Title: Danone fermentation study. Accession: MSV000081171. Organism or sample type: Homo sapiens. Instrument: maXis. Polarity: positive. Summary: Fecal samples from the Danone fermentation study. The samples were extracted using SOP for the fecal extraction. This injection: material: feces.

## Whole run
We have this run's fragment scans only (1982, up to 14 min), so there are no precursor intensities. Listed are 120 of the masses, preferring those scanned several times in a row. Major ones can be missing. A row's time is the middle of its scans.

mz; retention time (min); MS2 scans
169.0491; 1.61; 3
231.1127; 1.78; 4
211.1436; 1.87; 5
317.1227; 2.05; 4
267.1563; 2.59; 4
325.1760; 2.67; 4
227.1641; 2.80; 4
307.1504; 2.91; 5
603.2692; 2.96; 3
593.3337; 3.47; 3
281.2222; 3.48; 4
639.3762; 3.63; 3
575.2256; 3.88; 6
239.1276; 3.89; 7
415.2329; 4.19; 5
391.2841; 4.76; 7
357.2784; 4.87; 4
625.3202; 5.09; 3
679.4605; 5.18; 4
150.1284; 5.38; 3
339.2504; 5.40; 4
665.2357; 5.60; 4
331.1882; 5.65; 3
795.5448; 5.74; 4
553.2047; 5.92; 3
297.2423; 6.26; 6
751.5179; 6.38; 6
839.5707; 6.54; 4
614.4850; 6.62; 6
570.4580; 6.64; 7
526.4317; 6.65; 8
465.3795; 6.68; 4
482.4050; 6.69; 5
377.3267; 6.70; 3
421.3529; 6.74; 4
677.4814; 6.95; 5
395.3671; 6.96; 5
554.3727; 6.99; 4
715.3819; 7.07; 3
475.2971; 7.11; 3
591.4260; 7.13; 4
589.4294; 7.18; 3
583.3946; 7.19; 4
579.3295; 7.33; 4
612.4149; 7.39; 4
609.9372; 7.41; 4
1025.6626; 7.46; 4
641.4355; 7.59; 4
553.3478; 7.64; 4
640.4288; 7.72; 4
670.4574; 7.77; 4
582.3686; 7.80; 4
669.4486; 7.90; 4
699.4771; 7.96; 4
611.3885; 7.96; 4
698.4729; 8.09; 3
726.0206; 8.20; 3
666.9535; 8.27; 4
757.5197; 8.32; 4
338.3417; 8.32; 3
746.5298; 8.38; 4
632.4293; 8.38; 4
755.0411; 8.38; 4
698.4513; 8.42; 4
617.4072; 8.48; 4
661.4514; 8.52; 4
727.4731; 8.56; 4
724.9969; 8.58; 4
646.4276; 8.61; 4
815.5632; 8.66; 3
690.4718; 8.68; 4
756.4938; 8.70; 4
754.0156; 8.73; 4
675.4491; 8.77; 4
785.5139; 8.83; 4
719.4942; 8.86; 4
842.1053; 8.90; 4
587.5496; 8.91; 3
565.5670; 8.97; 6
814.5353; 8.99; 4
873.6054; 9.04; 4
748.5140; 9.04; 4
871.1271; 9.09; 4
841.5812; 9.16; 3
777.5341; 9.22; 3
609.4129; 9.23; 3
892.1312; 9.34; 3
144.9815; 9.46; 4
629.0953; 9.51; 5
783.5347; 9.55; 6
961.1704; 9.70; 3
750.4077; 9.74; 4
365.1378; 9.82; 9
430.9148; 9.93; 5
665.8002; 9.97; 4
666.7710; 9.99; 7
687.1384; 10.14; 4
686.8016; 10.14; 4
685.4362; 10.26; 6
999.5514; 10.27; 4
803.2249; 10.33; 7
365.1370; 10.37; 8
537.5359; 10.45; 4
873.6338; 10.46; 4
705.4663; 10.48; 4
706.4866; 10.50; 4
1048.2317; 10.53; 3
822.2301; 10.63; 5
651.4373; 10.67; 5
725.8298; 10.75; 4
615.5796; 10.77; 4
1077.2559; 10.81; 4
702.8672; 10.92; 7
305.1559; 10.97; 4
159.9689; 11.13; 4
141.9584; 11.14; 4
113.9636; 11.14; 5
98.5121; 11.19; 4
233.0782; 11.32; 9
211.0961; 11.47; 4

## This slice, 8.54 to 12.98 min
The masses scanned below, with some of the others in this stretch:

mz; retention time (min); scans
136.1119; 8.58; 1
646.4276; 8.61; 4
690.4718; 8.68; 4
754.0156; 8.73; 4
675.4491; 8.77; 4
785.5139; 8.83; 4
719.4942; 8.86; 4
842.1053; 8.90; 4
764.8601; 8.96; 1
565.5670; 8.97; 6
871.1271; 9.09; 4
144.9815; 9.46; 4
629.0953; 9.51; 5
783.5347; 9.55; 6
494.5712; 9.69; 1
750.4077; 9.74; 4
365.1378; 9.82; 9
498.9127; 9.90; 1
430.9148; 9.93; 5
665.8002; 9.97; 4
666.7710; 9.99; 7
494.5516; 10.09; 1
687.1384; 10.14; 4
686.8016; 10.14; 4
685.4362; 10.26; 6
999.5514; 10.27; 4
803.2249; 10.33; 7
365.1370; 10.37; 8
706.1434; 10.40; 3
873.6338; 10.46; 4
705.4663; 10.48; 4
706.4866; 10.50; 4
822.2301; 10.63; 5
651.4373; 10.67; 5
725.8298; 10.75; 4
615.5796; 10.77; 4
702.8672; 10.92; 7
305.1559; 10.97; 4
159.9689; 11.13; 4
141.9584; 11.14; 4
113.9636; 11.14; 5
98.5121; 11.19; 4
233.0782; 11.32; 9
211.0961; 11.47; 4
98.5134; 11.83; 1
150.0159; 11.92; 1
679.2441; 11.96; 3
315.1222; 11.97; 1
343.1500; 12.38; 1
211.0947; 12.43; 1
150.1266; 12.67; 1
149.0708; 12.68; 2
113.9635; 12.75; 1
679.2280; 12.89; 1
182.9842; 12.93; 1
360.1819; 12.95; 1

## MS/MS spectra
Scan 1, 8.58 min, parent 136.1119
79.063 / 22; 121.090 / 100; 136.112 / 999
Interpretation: Tentative composition C9H14N+. This scan alone may not settle the call.

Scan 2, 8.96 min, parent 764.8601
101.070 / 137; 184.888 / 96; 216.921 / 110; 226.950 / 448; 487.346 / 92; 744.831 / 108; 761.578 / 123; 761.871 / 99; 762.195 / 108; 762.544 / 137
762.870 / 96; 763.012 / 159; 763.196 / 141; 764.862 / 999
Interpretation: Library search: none. Formula: undetermined. Low-mass fragments fit 101.070 C4H9N2O+.

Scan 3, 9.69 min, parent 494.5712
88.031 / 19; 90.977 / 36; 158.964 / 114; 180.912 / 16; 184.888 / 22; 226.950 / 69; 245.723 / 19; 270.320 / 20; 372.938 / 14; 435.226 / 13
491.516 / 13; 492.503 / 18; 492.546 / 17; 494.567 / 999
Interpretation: Likely inorganic or metal-containing ion. (p = 0.65)

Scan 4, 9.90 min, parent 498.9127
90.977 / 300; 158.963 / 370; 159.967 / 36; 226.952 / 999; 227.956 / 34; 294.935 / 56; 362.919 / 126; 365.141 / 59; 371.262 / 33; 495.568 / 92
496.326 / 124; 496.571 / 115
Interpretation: Likely inorganic or metal-containing ion. (p = 0.80)

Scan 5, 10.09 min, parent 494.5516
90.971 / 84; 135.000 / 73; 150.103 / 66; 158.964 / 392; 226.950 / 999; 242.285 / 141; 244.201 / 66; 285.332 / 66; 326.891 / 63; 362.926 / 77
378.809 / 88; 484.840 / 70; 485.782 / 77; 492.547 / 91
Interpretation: Likely inorganic or metal-containing ion. (p = 0.65)

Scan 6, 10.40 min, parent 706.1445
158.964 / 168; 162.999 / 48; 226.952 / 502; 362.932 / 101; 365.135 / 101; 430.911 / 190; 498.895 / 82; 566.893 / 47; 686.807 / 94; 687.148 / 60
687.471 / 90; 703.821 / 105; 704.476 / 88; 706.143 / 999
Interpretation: Best formula C27H30F2N3O15P as [M+H]+; not identified further.
Peaks:
  226.952 C3F2N3O5P+•
  687.148 C27H31FN3O15P+•
  706.143 C27H31F2N3O15P+ (precursor)

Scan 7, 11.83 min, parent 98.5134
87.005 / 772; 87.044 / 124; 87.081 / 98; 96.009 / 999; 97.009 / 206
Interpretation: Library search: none. Formula: undetermined.

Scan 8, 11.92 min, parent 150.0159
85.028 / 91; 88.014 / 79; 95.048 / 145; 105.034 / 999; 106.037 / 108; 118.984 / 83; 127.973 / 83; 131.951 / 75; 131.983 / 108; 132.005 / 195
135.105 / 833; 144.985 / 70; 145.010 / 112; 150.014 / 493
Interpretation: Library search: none. Formula: undetermined. Mass differences fit H2O to 132.005. Low-mass fragments fit 85.028 C4H5O2+.

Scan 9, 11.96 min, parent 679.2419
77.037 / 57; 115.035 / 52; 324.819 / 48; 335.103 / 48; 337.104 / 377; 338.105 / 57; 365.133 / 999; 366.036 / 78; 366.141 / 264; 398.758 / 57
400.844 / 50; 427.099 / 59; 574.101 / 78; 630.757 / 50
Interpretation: Tentative composition C35H35N8O5S+. This scan alone may not settle the call. (p = 0.73).
Ranked candidates for C35H34N8O5S [M+H]+:
  [C-]#[N+]C(=Cc1cc2c(s1)-c1ccc(N(C)CCOC(=O)NCc3ccc(COc4nc(N)nc5nc[nH]c45)cc3)cc1C2(C)C)C(=O)OC 0.13
  COC(=O)C(C#N)=Cc1cc2c(s1)-c1ccc(N(C)CCOC(=O)NCc3ccc(COc4nc(N)nc5nc[nH]c45)cc3)cc1C2(C)C 0.06
  other 0.81

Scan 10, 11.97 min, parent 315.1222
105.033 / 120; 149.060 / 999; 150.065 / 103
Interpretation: [M+H]+ of C18H18O5; probably Diethylene glycol dibenzoate, O=C(OCCOCCOC(=O)c1ccccc1)c1ccccc1 or a near isomer. (p = 0.89).
Ranked candidates for C18H18O5 [M+H]+:
  Diethylene glycol dibenzoate, O=C(OCCOCCOC(=O)c1ccccc1)c1ccccc1 0.42
  other 0.58
Peaks:
  105.033 C7H5O+
  149.060 C9H9O2+

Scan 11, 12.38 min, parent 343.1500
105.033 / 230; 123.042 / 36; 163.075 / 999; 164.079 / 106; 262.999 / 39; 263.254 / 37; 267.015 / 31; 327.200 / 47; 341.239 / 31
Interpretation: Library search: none. Tentative formulas, best first: C15H23N2O7+ 0.17.

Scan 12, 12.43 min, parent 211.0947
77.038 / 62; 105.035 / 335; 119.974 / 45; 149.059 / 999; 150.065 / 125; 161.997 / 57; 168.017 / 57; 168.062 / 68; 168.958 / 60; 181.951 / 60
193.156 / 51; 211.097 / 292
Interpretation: Tentative composition C9H16NaO4+. This scan alone may not settle the call.

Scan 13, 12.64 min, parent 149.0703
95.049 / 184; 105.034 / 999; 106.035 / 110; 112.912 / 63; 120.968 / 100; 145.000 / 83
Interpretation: The ion is C8H9N2O+. (p = 0.99).
Peaks:
  95.049 C6H7O+
  105.034 C7H5O+

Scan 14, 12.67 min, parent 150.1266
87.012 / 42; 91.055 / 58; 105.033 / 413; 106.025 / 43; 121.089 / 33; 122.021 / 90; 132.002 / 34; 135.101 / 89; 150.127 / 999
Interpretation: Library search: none. Formula: undetermined. Low-mass fragments fit 91.055 C7H7+.

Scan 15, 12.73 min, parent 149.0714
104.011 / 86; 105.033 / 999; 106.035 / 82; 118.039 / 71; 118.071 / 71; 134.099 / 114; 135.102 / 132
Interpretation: The ion is C8H9N2O+. This scan alone may not settle the call. (p = 0.95).
Peaks:
  105.033 C7H5O+

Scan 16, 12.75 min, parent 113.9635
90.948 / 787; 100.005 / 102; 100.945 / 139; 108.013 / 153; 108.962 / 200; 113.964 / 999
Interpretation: Likely inorganic or metal-containing ion. (p = 0.65)

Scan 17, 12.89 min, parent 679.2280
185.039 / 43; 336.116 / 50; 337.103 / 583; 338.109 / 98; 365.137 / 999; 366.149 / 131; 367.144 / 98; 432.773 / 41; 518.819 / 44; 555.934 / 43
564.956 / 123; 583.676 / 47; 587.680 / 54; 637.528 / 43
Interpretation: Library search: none. Tentative formulas, best first: C38H35N2O10+ 0.09.

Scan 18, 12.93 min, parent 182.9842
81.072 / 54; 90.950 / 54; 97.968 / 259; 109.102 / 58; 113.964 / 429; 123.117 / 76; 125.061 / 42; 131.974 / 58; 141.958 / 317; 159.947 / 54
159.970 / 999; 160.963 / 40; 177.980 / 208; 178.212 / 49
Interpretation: Likely inorganic or metal-containing ion. (p = 0.80)

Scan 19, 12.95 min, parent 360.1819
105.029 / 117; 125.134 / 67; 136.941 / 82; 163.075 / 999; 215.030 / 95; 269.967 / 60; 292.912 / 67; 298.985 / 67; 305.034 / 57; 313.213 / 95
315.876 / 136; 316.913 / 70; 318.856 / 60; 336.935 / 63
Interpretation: Tentatively Di(propylene glycol) dibenzoate, CC(COCC(C)OC(=O)c1ccccc1)OC(=O)c1ccccc1 (C20H22O5, [M+NH4]+). (p = 0.56). Likely class: Benzene and substituted derivatives. This scan alone may not settle the call.
Ranked candidates for C20H22O5 [M+NH4]+:
  Di(propylene glycol) dibenzoate, CC(COCC(C)OC(=O)c1ccccc1)OC(=O)c1ccccc1 0.56
  2-(2-benzoyloxypropoxy)propyl benzoate, CC(COC(=O)c1ccccc1)OCC(C)OC(=O)c1ccccc1 0.10
  2-(1-benzoyloxypropan-2-yloxy)propyl benzoate, CC(COC(=O)c1ccccc1)OC(C)COC(=O)c1ccccc1 0.05
  3-(3-benzoyloxypropoxy)propyl benzoate, O=C(OCCCOCCCOC(=O)c1ccccc1)c1ccccc1 0.04
  other 0.25
Peaks:
  163.075 C10H11O2+

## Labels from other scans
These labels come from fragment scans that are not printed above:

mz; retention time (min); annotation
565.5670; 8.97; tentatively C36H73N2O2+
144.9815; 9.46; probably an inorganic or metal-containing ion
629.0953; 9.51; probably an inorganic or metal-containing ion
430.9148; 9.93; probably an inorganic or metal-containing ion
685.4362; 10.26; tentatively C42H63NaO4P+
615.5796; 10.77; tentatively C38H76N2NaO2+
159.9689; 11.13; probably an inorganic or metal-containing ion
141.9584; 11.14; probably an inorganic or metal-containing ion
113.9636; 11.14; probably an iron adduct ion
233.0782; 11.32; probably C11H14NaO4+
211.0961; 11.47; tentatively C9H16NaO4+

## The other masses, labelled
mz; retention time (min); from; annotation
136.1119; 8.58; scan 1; tentatively C9H14N+
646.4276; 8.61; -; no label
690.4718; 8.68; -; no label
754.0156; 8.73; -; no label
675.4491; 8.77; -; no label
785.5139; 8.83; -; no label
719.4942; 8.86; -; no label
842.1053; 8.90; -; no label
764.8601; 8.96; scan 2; no label
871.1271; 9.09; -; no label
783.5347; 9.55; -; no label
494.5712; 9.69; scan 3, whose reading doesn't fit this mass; no label
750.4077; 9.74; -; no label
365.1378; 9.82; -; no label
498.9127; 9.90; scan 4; probably an inorganic or metal-containing ion
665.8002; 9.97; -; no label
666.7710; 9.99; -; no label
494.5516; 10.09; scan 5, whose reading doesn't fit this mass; no label
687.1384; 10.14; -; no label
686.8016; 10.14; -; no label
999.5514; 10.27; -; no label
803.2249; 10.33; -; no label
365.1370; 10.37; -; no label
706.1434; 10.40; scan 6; probably C27H30F2N3O15P [M+H]+
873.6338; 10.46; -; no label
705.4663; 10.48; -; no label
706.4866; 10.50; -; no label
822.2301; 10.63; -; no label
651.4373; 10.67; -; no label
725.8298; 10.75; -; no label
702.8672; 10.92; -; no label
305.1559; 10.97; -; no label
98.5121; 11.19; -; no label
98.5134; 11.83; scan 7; no label
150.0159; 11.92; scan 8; no label
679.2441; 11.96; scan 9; tentatively C35H35N8O5S+
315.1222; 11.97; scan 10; likely Diethylene glycol dibenzoate or an isomer, C18H18O5 [M+H]+, usually a lab contaminant
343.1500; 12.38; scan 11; no label
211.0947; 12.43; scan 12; tentatively C9H16NaO4+
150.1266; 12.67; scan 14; no label
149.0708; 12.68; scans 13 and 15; C8H9N2O+
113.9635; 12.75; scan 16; probably an inorganic or metal-containing ion
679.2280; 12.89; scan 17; no label
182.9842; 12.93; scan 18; probably an inorganic or metal-containing ion
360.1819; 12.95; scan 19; tentatively Di(propylene glycol) dibenzoate, C20H22O5 [M+NH4]+, usually a lab contaminant